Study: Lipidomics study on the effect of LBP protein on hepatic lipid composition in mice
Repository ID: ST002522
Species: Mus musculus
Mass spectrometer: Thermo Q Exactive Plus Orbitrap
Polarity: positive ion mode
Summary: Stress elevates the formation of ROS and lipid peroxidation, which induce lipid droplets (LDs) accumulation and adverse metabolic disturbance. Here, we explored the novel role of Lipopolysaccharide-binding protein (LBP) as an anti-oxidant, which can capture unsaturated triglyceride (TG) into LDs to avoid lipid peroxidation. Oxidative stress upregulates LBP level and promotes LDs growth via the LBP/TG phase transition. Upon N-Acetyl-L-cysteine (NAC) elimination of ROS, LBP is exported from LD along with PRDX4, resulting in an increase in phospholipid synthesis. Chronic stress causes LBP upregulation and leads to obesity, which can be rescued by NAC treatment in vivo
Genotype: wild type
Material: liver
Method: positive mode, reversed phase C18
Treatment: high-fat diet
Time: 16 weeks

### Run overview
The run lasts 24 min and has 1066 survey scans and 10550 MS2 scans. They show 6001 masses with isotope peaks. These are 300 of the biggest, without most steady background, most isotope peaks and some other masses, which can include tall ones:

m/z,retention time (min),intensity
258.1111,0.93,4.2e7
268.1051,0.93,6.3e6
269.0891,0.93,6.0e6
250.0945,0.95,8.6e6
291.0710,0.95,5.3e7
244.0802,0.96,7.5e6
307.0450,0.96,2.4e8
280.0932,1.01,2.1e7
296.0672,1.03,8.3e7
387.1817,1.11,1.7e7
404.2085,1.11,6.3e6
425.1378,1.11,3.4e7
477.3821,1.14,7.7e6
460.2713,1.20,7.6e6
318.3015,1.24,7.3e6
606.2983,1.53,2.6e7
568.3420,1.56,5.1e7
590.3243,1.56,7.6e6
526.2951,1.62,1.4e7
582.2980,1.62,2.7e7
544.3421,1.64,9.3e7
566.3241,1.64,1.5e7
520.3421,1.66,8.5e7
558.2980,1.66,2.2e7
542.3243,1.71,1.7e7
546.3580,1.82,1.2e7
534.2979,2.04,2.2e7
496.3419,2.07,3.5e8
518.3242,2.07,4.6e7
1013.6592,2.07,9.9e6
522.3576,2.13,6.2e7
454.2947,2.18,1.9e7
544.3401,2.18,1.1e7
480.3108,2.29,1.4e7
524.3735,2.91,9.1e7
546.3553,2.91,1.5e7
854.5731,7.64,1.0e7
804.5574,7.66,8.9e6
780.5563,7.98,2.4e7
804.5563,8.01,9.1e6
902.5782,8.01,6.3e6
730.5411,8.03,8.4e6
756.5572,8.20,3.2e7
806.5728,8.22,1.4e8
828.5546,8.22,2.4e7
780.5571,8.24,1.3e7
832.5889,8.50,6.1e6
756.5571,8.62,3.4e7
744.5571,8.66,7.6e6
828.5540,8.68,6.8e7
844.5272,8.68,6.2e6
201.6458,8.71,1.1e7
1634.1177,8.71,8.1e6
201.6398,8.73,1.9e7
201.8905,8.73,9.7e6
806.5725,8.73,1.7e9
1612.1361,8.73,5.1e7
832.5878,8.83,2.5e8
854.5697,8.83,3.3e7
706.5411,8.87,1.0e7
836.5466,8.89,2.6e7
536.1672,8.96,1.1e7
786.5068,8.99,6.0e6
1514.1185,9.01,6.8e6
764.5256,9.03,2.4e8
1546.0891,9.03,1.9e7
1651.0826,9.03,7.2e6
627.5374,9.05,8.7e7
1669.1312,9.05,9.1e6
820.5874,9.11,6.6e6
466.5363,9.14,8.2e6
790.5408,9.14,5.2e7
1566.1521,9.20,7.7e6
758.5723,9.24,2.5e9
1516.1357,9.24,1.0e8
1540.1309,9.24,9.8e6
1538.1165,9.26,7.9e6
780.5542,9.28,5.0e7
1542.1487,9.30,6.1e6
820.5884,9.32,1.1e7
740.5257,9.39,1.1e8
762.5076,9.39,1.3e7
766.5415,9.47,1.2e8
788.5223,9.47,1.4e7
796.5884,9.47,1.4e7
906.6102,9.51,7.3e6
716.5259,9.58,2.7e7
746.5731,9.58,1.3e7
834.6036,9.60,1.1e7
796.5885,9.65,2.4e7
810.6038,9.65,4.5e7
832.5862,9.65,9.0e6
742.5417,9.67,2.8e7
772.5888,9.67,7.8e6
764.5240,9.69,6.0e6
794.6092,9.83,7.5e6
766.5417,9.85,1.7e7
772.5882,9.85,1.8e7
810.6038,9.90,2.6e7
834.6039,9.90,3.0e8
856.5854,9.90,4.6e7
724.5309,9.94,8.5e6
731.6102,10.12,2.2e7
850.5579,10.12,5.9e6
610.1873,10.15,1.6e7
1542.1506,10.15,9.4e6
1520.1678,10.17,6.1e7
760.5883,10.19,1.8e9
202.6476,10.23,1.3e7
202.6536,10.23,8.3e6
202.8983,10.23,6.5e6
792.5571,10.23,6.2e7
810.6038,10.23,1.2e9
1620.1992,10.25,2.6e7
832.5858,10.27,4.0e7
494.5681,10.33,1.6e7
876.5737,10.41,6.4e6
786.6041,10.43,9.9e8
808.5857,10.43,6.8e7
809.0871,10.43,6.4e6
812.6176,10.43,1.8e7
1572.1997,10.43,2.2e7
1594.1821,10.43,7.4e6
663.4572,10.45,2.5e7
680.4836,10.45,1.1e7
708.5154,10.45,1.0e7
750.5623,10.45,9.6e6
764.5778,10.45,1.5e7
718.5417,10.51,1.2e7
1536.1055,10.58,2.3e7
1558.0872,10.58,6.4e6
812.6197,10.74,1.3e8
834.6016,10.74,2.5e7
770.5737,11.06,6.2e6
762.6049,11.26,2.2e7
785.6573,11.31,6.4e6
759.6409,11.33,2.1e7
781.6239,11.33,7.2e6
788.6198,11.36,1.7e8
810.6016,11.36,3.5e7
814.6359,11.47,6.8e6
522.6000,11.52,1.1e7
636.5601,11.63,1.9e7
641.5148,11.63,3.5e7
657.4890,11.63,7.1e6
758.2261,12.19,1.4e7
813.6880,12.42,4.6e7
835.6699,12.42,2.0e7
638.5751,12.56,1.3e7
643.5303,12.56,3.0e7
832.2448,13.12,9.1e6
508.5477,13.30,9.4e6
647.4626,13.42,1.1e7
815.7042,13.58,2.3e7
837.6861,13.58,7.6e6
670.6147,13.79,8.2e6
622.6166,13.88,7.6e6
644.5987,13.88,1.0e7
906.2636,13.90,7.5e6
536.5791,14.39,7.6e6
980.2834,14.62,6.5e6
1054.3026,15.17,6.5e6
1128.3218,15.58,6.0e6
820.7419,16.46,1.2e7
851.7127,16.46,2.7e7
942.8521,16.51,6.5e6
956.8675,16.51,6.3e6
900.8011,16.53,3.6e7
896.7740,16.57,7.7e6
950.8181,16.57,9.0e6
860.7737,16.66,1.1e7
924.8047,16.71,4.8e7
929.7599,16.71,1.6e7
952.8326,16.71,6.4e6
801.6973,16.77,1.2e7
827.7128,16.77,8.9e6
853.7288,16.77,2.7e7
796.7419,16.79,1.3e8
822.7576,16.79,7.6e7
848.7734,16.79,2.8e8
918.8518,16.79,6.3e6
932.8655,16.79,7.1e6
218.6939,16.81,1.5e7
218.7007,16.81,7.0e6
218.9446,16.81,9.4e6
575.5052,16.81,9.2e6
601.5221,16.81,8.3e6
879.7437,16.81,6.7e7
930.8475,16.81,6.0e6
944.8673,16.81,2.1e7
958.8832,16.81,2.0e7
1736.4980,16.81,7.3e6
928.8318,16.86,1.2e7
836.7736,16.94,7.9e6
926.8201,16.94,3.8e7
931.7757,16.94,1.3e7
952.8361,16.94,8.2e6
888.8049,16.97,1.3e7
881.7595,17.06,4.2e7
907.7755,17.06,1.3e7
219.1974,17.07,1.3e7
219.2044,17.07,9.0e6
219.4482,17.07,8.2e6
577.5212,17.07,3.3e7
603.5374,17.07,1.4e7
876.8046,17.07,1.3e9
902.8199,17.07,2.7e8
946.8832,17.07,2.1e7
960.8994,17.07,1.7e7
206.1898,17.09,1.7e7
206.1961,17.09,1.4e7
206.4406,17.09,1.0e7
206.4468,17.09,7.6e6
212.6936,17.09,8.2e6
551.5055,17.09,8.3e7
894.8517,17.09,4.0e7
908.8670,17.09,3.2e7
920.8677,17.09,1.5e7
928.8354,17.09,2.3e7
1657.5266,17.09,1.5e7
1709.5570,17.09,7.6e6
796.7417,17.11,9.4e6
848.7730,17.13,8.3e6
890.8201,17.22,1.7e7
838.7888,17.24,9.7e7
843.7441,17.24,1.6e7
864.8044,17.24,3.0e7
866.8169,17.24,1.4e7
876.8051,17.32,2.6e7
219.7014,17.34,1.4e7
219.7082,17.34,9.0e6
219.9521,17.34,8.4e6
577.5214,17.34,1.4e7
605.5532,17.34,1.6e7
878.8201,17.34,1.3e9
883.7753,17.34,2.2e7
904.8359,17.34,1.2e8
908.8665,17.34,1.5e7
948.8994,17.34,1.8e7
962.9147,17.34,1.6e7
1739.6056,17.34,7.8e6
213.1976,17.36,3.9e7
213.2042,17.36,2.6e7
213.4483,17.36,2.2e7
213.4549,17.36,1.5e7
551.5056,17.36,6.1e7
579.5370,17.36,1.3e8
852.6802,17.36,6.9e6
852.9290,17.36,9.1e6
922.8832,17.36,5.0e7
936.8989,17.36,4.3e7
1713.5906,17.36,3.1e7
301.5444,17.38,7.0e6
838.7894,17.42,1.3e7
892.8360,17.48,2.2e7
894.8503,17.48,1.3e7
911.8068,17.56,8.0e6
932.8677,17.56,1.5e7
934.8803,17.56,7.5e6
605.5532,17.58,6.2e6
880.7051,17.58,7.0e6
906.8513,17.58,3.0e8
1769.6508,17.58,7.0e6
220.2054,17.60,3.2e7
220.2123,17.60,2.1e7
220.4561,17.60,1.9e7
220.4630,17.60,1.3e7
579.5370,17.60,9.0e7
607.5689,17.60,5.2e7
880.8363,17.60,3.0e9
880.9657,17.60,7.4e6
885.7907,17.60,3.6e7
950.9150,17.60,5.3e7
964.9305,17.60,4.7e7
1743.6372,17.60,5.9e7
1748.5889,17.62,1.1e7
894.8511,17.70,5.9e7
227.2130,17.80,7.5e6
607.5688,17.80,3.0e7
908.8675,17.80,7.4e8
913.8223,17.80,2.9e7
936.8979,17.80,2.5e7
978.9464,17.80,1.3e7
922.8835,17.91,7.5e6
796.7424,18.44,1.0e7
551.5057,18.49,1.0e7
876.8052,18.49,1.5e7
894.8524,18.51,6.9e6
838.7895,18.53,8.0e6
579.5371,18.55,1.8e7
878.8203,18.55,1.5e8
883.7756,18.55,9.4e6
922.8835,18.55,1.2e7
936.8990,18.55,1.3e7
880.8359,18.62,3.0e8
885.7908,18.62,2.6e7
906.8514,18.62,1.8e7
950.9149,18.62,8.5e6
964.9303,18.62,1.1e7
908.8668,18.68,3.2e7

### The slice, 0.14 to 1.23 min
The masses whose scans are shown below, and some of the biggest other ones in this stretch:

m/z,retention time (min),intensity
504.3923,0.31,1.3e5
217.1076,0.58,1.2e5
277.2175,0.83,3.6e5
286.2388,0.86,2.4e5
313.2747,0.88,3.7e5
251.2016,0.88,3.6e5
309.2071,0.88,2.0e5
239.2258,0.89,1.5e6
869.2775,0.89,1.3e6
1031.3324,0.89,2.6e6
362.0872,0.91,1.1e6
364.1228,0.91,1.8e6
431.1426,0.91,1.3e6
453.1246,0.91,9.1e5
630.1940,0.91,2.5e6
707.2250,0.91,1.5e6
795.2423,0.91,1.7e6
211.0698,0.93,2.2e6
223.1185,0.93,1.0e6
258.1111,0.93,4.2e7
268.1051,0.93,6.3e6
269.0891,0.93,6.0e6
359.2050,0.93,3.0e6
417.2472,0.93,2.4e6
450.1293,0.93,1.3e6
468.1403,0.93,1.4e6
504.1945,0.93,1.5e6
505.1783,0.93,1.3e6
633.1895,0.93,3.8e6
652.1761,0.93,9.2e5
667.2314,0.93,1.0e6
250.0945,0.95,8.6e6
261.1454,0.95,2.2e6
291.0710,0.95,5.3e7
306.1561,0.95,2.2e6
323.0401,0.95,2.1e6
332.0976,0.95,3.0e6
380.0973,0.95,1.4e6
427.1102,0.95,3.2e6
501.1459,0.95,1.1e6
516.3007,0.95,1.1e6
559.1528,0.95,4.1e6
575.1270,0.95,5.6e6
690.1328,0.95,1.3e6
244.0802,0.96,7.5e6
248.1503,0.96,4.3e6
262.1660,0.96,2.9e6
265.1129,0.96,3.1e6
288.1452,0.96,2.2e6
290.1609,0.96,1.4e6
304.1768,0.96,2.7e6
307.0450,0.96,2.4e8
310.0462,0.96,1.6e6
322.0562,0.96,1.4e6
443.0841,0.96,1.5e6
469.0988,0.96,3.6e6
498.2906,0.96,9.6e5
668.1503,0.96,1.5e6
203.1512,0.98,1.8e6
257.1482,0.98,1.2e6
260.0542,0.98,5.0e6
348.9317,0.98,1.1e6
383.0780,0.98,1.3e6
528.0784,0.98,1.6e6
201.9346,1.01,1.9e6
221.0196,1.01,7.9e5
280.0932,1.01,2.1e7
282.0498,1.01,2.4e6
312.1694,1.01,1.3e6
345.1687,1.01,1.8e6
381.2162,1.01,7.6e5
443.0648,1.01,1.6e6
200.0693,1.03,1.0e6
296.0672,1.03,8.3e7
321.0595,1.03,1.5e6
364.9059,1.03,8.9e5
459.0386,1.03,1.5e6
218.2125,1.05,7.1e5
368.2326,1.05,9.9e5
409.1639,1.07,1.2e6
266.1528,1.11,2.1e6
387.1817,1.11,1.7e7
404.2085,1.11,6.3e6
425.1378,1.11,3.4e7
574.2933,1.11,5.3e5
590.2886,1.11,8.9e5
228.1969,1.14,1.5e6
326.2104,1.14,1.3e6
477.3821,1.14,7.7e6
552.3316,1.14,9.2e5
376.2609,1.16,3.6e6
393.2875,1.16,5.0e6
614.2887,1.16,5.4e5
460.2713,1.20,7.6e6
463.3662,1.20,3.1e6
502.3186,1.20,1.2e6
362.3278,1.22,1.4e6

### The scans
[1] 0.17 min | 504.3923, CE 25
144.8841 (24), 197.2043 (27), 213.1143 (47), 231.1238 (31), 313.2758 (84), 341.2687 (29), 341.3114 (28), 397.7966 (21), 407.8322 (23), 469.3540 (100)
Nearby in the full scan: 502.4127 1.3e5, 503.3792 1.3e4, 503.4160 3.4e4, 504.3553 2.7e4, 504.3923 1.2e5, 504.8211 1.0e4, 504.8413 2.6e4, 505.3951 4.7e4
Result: The ion is C27H54NO7+.

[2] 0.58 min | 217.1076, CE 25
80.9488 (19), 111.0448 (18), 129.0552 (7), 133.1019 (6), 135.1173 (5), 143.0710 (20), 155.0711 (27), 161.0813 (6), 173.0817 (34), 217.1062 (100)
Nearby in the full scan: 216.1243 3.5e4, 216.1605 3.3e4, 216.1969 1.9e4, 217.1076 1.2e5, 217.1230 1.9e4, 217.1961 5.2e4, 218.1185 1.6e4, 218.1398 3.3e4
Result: Tentative formulas, best first: C10H17O5+, score 0.91. Under C10H17O5+: assigned ions: 173.0817 C8H13O4+, 161.0813 C7H13O4+, 155.0711 C8H11O3+, 143.0710 C7H11O3+, 129.0552 C6H9O3+, 111.0448 C6H7O2+. The spectrum may be mixed.

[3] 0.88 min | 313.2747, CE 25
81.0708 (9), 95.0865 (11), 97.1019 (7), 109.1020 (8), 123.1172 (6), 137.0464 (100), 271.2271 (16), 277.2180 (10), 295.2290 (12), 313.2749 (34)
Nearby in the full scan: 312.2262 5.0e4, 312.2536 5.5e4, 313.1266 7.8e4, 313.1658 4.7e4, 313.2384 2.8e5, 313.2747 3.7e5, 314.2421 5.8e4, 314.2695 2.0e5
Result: The ion is C19H37O3+. A better scan would help confirm this. Some main peaks are unassigned, so the spectrum may be mixed. The spectrum may be mixed.

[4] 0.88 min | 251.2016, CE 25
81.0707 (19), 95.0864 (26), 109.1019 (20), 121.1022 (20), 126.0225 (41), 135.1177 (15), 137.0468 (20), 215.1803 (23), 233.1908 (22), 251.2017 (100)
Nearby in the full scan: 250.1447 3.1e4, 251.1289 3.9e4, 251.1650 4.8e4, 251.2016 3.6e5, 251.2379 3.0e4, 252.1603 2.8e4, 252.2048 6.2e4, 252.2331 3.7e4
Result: The ion is C16H27O2+. (p = 1.00).
Peak assignments: 251.2017 C16H27O2+ (precursor); 215.1803 C16H23+ loss of 2 H2O; 135.1177 C10H15+; 121.1022 C9H13+; 109.1019 C8H13+; 95.0864 C7H11+; 81.0707 C6H9+

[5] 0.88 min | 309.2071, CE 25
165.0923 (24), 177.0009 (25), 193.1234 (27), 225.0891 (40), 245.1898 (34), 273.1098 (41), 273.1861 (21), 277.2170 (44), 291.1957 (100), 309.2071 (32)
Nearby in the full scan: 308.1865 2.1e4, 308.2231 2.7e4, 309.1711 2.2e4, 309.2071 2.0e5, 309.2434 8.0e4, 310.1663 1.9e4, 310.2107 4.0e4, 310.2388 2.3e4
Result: Ion formula probably C18H29O4+.

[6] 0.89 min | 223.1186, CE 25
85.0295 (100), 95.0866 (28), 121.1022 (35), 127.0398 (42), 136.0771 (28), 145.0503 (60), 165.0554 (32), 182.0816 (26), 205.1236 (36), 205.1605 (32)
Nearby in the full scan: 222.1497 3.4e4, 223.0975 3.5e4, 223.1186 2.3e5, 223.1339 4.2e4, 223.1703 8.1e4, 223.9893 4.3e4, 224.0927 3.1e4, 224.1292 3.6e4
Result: Ion formula probably C9H19O6+. (p = 0.72).
Structure candidates for C9H18O6 [M+H]+, most likely first: 0.37 2-(hydroxymethyl)-6-propan-2-yloxyoxane-3,4,5-triol, CC(C)OC1OC(CO)C(O)C(O)C1O; 0.04 6-(hydroxymethyl)-3-propan-2-yloxyoxane-2,4,5-triol, CC(C)OC1C(O)OC(CO)C(O)C1O; 0.03 CC(C)OC1OC(C(O)CO)C(O)C1O; 0.56 not listed
Peak assignments: 145.0503 C6H9O4+; 127.0398 C6H7O3+; 95.0866 C7H11+; 85.0295 C4H5O2+

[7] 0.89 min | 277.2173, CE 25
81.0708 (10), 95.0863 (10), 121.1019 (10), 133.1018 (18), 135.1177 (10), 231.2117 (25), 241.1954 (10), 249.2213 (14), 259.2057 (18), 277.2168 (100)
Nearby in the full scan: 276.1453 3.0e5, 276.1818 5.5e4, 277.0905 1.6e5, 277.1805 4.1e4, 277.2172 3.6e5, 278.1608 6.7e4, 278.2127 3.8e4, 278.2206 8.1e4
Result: Mass differences fit CH2O2 to 231.2117. By mass alone: 135.1177 C10H15+, 133.1018 C10H13+, 121.1019 C9H13+, 95.0863 C7H11+, 81.0708 C6H9+.

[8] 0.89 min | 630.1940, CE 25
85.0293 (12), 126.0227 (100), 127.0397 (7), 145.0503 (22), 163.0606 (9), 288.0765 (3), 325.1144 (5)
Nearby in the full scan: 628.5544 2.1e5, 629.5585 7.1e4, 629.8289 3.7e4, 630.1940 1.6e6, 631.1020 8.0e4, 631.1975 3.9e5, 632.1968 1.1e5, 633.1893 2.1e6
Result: By mass alone: 127.0397 C6H7O3+, 85.0293 C4H5O2+.

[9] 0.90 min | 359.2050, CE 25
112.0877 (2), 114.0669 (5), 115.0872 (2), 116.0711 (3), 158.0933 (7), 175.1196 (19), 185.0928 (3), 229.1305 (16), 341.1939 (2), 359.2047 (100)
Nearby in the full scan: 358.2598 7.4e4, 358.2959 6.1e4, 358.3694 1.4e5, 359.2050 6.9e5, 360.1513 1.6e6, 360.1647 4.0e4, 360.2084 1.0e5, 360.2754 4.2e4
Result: Tentative formulas, best first: C14H27N6O5+, score 0.80. The first would be C14H26N6O5 as [M+H]+. Under C14H27N6O5+: peaks explained: 229.1305 C9H17N4O3+, 185.0928 C8H13N2O3+, 175.1196 C6H15N4O2+, 158.0933 C6H12N3O2+, 116.0711 C5H10NO2+, 115.0872 C5H11N2O+, 114.0669 C4H8N3O+, 112.0877 C5H10N3+.

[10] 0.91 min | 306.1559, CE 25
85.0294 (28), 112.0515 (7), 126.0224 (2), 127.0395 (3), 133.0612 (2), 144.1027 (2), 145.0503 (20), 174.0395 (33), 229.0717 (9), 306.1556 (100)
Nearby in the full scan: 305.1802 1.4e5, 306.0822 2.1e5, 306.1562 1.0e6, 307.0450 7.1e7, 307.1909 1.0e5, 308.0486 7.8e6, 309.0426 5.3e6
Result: The ion is C13H24NO7+. (p = 0.97).
Peak assignments: 306.1556 C13H24NO7+ (precursor); 229.0717 C10H13O6+; 145.0503 C6H9O4+; 144.1027 C7H14NO2+; 127.0395 C6H7O3+; 85.0294 C4H5O2+

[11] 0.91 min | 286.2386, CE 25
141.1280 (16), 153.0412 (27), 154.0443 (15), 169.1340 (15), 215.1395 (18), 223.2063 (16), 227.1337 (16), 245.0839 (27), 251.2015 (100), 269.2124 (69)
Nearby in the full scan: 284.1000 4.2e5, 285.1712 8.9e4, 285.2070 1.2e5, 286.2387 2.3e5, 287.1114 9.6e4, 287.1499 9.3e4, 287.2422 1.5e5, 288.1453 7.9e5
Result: Mass differences fit NH3 to 269.2124, H2O + NH3 to 251.2015.

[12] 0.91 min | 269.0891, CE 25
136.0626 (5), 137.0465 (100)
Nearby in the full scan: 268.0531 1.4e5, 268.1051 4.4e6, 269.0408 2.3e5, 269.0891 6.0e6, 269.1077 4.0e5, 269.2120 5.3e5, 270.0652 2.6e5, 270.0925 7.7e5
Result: Likely Inosine, O=c1nc[nH]c2c1ncn2C1OC(CO)C(O)C1O (C10H12N4O5, [M+H]+). (p = 0.75). Likely class: Purine nucleosides.
Structure candidates for C10H12N4O5 [M+H]+, most likely first: 0.75 Inosine, O=c1nc[nH]c2c1ncn2C1OC(CO)C(O)C1O; 0.08 Allopurinol riboside, OCC1OC(n2ncc3c(O)ncnc32)C(O)C1O; 0.17 not listed
Peak assignments: 137.0465 C5H5N4O+ (piece *n1cnc2c(=O)nc[nH]c21)

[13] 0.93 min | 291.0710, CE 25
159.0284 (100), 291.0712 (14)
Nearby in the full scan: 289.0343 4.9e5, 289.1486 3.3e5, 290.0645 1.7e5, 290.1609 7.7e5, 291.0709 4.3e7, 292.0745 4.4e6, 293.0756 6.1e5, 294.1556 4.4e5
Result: Elutes with scan 12, and the two masses fit one molecule, C10H12N4O5, as [M+H]+ there and [M+Na]+ here. Likely Inosine, O=c1nc[nH]c2c1ncn2C1OC(CO)C(O)C1O (C10H12N4O5, [M+Na]+). (p = 0.85). Likely class: Purine nucleosides. This ion alone may not settle the call.
Peak assignments: 291.0712 C10H12N4NaO5+ (precursor); 159.0284 C5H4N4NaO+

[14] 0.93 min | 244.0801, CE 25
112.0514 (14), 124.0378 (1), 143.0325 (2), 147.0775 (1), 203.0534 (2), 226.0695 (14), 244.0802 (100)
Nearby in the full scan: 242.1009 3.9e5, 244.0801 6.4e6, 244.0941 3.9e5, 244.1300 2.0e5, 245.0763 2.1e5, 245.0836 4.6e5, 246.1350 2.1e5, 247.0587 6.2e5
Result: [M+Na]+ of C8H15NO6; a weak lead is N-acetylglucosamine, CC(=O)NC1C(O)OC(CO)C(O)C1O or something close to it. (p = 0.54). Likely class: Organooxygen compounds.
Structure candidates for C8H15NO6 [M+Na]+, most likely first: 0.36 N-acetylglucosamine, CC(=O)NC1C(O)OC(CO)C(O)C1O; 0.12 N-Acetyl-D-Mannosamine, CC(=O)NC(C=O)C(O)C(O)C(O)CO; 0.52 not listed
Peak assignments: 244.0802 C8H15NNaO6+ (precursor); 226.0695 C8H13NNaO5+ loss of H2O; 203.0534 C6H12NaO6+ loss of C2H3N; 143.0325 C4H8NaO4+; 124.0378 C4H7NNaO2+

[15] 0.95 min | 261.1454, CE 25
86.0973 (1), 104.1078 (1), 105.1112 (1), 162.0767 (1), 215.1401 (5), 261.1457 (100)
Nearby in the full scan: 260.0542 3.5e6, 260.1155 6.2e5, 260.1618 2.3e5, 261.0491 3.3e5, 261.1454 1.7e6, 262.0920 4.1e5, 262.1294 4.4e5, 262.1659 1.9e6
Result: Ion formula probably C11H21N2O5+. (p = 0.62). Likely class: Carboxylic acids and derivatives.
Peak assignments: 261.1457 C11H21N2O5+ (precursor); 215.1401 C10H19N2O3+ loss of CH2O2; 162.0767 C6H12NO4+ loss of C5H9NO; 104.1078 C5H14NO+; 86.0973 C5H12N+

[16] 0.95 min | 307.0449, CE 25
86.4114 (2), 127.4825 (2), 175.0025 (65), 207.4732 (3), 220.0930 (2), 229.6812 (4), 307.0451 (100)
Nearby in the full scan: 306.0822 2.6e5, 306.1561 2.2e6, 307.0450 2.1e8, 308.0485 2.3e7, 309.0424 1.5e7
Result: Comes out with scan 12, and together they fit one molecule, C10H12N4O5, as [M+H]+ there and [M+K]+ here. Likely Inosine, O=c1nc[nH]c2c1ncn2C1OC(CO)C(O)C1O (C10H12N4O5, [M+K]+). This ion alone may not settle the call. (p = 0.83).
Peak assignments: 307.0451 C10H12KN4O5+ (precursor); 175.0025 C5H4KN4O+

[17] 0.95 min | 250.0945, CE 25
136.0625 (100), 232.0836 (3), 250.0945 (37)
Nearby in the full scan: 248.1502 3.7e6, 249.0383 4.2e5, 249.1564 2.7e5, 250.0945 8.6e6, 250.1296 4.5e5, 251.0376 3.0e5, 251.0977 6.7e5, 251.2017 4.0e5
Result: Likely formula C10H11N5O3 ([M+H]+, ion C10H12N5O3+). (p = 0.83).
Structure candidates, most likely first: 0.17 Adenosine, Nc1ncnc2c1ncn2C1OC(CO)C(O)C1O as [M+H-H2O]+; 0.08 Nc1ncnc2c1ncn2C1OC(CO)=CC1O as [M+H]+; 0.75 not listed
Peak assignments: 250.0945 C10H12N5O3+ (precursor); 136.0625 C5H6N5+

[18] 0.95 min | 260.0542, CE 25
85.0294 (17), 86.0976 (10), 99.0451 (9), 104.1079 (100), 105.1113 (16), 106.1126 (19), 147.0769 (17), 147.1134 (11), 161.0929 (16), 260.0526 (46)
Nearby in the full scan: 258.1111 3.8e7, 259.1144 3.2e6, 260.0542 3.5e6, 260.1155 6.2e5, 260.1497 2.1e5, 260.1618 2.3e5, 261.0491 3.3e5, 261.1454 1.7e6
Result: Appears at about the same time as scan 14, and the two masses fit one molecule, C8H15NO6, as [M+Na]+ there and [M+K]+ here. From this scan alone: Ion formula probably C11H11NNaO5+. This ion alone may not settle the call. Some main peaks are unassigned, so the spectrum may be mixed.

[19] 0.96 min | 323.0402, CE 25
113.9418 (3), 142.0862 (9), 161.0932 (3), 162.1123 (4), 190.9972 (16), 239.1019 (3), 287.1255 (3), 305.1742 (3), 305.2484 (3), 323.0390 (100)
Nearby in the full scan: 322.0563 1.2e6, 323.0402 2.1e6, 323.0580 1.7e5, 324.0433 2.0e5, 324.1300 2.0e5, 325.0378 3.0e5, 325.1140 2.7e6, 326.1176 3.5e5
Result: Mass differences fit C5H8O4 to 190.9972. Tentative formulas, best first: C8H12N4O8P+, score 0.09.

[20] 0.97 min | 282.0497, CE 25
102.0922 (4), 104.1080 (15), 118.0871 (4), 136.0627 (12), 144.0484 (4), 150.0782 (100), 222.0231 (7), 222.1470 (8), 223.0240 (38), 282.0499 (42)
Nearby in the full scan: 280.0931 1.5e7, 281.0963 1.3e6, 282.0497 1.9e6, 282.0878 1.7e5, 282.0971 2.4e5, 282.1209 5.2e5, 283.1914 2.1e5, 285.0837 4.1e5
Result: By mass alone: 136.0627 C5H6N5+.

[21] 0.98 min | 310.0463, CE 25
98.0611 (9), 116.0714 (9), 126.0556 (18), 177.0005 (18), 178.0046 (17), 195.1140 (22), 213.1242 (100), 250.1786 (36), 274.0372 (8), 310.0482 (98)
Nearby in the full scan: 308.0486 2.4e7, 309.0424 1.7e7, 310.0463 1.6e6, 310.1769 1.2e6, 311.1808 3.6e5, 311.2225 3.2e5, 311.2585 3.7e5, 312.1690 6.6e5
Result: Mass differences fit C5H8O4 to 178.0046. By mass alone: 116.0714 C5H10NO2+, 98.0611 C5H8NO+.

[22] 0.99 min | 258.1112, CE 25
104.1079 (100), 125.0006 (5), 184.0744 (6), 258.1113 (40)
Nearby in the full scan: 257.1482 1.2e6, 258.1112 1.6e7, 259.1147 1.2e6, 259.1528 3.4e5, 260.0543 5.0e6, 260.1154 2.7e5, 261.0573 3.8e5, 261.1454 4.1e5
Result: Tentative formulas, best first: C8H21NO6P+, score 0.73; C10H21KNO4+, score 0.16. Under C8H21NO6P+: fragments: 184.0744 C5H15NO4P+, 125.0006 C2H6O4P+, 104.1079 C5H14NO+. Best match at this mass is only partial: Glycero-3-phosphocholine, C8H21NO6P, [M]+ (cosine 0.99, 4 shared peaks).

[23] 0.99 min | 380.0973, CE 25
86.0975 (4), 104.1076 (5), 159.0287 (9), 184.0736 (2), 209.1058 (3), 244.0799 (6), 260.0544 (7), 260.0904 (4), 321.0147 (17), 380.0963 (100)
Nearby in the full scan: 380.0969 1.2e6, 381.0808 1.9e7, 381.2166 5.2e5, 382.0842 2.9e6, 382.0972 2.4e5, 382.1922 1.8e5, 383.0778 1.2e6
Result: Ion formula probably C12H23KNO10+. This ion alone may not settle the call. (p = 0.53).
Peak assignments: 380.0963 C12H23KNO10+ (precursor); 260.0904 C11H16O7+•; 260.0544 C8H15KNO6+; 209.1058 C11H15NO3+•; 104.1076 C5H14NO+; 86.0975 C5H12N+

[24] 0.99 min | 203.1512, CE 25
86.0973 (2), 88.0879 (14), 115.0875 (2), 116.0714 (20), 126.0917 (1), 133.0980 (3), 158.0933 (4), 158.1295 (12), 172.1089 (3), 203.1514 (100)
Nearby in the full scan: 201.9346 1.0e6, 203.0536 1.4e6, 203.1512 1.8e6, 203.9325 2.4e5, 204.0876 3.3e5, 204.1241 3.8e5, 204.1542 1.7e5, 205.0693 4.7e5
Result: Tentatively Symmetric dimethylarginine, CN=C(NC)NCCCC(N)C(=O)O (C8H18N4O2, [M+H]+). (p = 0.51). Likely class: Carboxylic acids and derivatives.
Structure candidates for C8H18N4O2 [M+H]+, most likely first: 0.51 Symmetric dimethylarginine, CN=C(NC)NCCCC(N)C(=O)O; 0.12 N,N-dimethylarginine, [H]N=C(NCCCC(N)C(=O)O)N(C)C; 0.37 not listed
Peak assignments: 203.1514 C8H19N4O2+ (precursor); 172.1089 C7H14N3O2+ loss of CH5N; 158.1295 C7H16N3O+ loss of CH3NO; 158.0933 C6H12N3O2+ loss of C2H7N; 133.0980 C5H13N2O2+ loss of C3H6N2; 116.0714 C5H10NO2+ loss of C3H9N3; 115.0875 C5H11N2O+ loss of C3H8N2O; 88.0879 C3H10N3+; 86.0973 C5H12N+

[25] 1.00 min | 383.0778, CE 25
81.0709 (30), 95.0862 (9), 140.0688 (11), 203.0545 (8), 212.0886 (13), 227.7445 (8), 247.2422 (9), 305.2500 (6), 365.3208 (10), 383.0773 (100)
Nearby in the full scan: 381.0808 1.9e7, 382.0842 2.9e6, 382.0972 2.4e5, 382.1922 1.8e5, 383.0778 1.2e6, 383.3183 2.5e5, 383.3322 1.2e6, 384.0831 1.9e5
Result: By mass alone: 95.0862 C7H11+, 81.0709 C6H9+. The spectrum may be mixed.

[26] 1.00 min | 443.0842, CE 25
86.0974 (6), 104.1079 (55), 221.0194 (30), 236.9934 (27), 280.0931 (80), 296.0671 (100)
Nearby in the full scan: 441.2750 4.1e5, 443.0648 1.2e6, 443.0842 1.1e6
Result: By mass alone: 104.1079 C5H14NO+, 86.0974 C5H12N+. The spectrum may be mixed.

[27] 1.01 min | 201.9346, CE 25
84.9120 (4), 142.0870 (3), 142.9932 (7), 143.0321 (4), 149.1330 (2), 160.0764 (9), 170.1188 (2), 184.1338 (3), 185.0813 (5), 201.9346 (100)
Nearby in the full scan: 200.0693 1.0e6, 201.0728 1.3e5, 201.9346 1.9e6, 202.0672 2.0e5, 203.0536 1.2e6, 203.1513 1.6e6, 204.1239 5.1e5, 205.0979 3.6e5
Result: No confident match or formula.

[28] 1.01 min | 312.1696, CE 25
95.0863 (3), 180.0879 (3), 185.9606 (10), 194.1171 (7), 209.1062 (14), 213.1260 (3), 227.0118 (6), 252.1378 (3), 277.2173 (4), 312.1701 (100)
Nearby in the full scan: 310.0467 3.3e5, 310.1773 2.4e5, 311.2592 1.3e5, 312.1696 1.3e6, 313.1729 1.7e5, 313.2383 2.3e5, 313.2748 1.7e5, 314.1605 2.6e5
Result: By mass alone: 95.0863 C7H11+.

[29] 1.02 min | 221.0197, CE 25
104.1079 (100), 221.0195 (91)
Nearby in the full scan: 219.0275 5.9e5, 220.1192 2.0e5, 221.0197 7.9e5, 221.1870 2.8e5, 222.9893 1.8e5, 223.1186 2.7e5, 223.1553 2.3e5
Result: The ion is C5H11NaO6P+. Possibly formed in the source. Some main peaks are unassigned, so the spectrum may be mixed.

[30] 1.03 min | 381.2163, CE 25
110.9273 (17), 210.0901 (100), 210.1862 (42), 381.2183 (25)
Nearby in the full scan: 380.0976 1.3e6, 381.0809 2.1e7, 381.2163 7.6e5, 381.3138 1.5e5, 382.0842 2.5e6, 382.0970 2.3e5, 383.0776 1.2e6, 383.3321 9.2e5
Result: Ion formula probably C21H30N2NaO3+. This ion alone may not settle the call. (p = 0.79) The spectrum may be mixed.
Peak assignments: 381.2183 C21H30N2NaO3+ (precursor); 210.1862 C13H24NO+; 210.0901 C12H13NNaO+

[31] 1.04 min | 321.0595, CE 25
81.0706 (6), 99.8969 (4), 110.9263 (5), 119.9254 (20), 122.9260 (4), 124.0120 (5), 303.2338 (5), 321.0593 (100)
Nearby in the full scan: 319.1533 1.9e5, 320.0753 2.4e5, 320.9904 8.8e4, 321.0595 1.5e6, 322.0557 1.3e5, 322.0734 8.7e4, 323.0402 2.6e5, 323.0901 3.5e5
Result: Likely inorganic or metal-containing ion. (p = 0.65)

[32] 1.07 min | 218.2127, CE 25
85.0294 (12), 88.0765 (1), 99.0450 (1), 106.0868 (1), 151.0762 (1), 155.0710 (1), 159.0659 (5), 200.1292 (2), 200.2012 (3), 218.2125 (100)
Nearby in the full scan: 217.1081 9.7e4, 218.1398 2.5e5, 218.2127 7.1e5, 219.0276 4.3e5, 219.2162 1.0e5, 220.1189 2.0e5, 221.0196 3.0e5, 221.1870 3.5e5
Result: The ion is C12H28NO2+.

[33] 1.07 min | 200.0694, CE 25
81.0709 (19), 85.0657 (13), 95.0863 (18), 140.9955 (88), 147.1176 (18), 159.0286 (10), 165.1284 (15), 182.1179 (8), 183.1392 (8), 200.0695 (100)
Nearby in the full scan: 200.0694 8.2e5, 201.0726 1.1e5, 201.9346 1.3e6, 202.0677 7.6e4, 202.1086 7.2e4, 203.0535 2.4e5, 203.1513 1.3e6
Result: Mass differences fit C3H9N to 140.9955. By mass alone: 85.0657 C5H9O+, 81.0709 C6H9+. Tentative formulas, best first: C5H15NO5P+, score 0.08.

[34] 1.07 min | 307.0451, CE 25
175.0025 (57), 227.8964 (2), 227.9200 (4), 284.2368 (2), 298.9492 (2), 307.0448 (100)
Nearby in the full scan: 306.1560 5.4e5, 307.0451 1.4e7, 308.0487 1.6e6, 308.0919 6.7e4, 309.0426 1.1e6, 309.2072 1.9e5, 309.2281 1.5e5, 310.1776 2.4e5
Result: Comes out with scan 12, and the two masses fit one molecule, C10H12N4O5, as [M+H]+ there and [M+K]+ here. Likely Inosine, O=c1nc[nH]c2c1ncn2C1OC(CO)C(O)C1O (C10H12N4O5, [M+K]+). (p = 0.83). Likely class: Purine nucleosides. This ion alone may not settle the call.
Peak assignments: 307.0448 C10H12KN4O5+ (precursor); 175.0025 C5H4KN4O+

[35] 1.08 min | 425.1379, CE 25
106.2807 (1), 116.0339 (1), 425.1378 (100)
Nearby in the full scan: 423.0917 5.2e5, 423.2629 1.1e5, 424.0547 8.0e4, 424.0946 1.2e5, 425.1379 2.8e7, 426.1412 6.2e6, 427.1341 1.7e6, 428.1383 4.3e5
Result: Ion formula probably C22H26KO6+. This ion alone may not settle the call.

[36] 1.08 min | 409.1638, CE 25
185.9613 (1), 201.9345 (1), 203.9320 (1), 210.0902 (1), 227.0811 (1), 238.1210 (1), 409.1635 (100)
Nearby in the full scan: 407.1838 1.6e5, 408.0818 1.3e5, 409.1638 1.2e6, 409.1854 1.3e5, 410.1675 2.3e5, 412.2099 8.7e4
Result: Comes out with scan 35, and the two masses fit one molecule, C22H26O6, as [M+K]+ there and [M+Na]+ here. The ion is then C22H26NaO6+.

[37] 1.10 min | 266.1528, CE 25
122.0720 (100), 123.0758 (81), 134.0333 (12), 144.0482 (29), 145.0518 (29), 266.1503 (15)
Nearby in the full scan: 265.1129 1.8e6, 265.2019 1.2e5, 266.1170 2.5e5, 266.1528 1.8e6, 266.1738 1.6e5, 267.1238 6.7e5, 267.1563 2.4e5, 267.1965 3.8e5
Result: Ion formula probably C13H25KNO2+. This ion alone may not settle the call.

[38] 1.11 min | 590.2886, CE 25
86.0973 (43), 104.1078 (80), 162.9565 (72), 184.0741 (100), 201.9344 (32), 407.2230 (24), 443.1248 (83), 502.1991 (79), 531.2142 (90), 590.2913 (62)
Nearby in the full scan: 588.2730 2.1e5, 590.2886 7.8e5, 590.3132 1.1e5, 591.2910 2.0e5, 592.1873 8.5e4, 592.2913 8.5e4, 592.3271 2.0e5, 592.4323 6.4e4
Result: Tentatively the lipid LPC 18:2;O2 (C26H50NO9P, [M+K]+). This ion alone may not settle the call. (p = 0.83).
Peak assignments: 590.2913 C26H50KNO9P+ (precursor); 531.2142 C23H41KO9P+ loss of C3H9N; 502.1991 C21H38KNO8P+ loss of C5H12O; 162.9565 C2H5KO4P+; 104.1078 C5H14NO+; 86.0973 C5H12N+

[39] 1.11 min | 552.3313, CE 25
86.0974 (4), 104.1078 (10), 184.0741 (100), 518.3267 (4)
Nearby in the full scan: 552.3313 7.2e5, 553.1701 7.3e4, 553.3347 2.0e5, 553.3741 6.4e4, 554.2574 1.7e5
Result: Comes out with scan 38, and together they fit one molecule, C26H50NO9P, as [M+K]+ there and [M+H]+ here. Tentatively the lipid LPC 18:2;O2 (C26H50NO9P, [M+H]+). (p = 0.89).
Peak assignments: 184.0741 C5H15NO4P+; 104.1078 C5H14NO+

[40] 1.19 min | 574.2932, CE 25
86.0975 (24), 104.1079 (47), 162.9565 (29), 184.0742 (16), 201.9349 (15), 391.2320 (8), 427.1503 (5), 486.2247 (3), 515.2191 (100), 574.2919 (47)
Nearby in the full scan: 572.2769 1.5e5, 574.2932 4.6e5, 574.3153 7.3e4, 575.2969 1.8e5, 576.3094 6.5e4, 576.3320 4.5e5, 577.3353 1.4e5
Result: By mass alone: 104.1079 C5H14NO+, 86.0975 C5H12N+.

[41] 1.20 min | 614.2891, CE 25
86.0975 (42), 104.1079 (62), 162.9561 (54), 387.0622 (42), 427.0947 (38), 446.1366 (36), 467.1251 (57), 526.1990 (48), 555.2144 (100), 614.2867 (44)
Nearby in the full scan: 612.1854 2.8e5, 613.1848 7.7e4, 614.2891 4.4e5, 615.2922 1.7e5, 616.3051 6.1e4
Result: By mass alone: 104.1079 C5H14NO+, 86.0975 C5H12N+.

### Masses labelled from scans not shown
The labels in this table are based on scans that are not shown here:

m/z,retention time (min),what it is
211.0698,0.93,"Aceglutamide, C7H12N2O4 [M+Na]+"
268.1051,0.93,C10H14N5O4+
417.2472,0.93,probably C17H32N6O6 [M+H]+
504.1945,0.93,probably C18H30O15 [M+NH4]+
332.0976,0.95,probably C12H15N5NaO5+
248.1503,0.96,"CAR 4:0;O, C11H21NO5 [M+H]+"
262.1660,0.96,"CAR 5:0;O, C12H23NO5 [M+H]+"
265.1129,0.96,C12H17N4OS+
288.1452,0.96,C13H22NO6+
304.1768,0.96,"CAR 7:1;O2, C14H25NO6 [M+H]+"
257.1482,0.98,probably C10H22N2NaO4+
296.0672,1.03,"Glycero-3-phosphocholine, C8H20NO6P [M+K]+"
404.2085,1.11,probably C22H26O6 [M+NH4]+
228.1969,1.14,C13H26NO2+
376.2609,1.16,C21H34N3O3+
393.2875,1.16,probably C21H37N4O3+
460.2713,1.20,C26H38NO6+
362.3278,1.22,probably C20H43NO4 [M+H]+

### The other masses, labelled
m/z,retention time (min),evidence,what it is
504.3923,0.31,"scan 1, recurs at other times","probably C27H54NO7+ (perhaps background, or a peak's tail)"
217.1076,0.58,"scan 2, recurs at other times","no label (perhaps background, or a peak's tail)"
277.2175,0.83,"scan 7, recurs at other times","no label (perhaps background, or a peak's tail)"
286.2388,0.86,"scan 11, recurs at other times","no label (perhaps background, or a peak's tail)"
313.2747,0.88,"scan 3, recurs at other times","probably C19H37O3+ (the spectrum may be mixed) (perhaps background, or a peak's tail)"
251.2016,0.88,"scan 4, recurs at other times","C16H27O2+ (perhaps background, or a peak's tail)"
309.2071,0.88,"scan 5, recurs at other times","tentatively C18H29O4+ (perhaps background, or a peak's tail)"
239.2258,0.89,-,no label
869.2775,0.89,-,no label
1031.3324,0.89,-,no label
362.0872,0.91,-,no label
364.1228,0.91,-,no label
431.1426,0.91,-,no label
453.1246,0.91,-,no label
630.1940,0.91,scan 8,no label
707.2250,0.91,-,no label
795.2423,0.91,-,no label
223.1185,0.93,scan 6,tentatively C9H19O6+
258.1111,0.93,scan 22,no label
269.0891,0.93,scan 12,"likely Inosine, C10H12N4O5 [M+H]+"
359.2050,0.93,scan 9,no label
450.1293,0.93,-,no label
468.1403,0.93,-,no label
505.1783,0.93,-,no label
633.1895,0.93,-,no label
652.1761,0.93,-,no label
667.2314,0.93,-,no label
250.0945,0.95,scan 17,probably C10H11N5O3 [M+H]+
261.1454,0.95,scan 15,tentatively C11H21N2O5+
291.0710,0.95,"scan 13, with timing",probably [M+Na]+ of the molecule that gives 307.0450 (likely Inosine)
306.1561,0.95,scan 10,C13H24NO7+
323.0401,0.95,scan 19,no label
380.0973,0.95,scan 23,tentatively C12H23KNO10+
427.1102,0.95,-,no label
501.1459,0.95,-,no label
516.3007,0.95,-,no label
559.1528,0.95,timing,probably [2M+Na]+ of the molecule that gives 307.0450 (likely Inosine)
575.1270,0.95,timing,probably [2M+K]+ of the molecule that gives 307.0450 (likely Inosine)
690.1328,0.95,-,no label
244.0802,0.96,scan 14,"tentatively N-acetylglucosamine or an isomer, C8H15NO6 [M+Na]+"
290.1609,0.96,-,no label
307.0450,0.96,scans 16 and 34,"likely Inosine, C10H12N4O5 [M+K]+"
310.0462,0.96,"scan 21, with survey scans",probably an isotope peak of 307.0450
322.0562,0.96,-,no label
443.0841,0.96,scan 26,no label
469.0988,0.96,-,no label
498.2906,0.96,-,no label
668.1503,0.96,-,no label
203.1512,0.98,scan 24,"tentatively Symmetric dimethylarginine, C8H18N4O2 [M+H]+"
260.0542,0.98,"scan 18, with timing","tentatively C11H11NNaO5+ (the spectrum may be mixed), though it may just be [M+K]+ of the molecule that gives 244.0802 (tentatively N-acetylglucosamine or an isomer)"
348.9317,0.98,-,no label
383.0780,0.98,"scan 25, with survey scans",probably an isotope peak of 381.0808
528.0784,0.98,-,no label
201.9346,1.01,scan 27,no label
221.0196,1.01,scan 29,probably C5H11NaO6P+ (the spectrum may be mixed)
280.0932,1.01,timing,probably [M+Na]+ of the molecule that gives 296.0672 (Glycero-3-phosphocholine)
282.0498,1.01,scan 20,no label
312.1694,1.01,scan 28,no label
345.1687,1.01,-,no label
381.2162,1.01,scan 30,tentatively C21H30N2NaO3+ (the spectrum may be mixed)
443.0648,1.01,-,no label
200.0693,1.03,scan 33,no label
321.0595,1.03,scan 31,probably an inorganic or metal-containing ion
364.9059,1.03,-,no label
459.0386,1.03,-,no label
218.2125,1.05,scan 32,probably C12H28NO2+
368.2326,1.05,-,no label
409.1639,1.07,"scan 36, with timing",probably [M+Na]+ of the molecule that gives 404.2085 (C22H26O6)
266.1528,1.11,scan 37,tentatively C13H25KNO2+
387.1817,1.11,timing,probably [M+H]+ of the molecule that gives 404.2085 (C22H26O6)
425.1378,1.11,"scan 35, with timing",probably [M+K]+ of the molecule that gives 404.2085 (C22H26O6)
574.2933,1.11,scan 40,no label
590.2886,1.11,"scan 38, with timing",probably [M+K]+ of the molecule that gives 552.3316 (tentatively LPC 18:2;O2)
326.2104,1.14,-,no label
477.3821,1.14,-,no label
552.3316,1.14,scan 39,"tentatively LPC 18:2;O2, C26H50NO9P [M+H]+"
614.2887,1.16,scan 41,no label
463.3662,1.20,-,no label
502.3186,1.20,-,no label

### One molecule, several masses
- At 0.96 min, 4 masses probably come from one molecule, likely Inosine (C10H12N4O5): 307.0450 [M+K]+, 291.0710 [M+Na]+, 559.1528 [2M+Na]+ and 575.1270 [2M+K]+.
- At 1.03 min, 2 masses probably come from one molecule, Glycero-3-phosphocholine (C8H20NO6P): 296.0672 [M+K]+ and 280.0932 [M+Na]+.
- At 1.11 min, 4 masses probably come from one molecule, C22H26O6: 404.2085 [M+NH4]+, 387.1817 [M+H]+, 409.1639 [M+Na]+ and 425.1378 [M+K]+.
- At 1.14 min, 2 masses probably come from one molecule, tentatively LPC 18:2;O2 (C26H50NO9P): 552.3316 [M+H]+ and 590.2886 [M+K]+.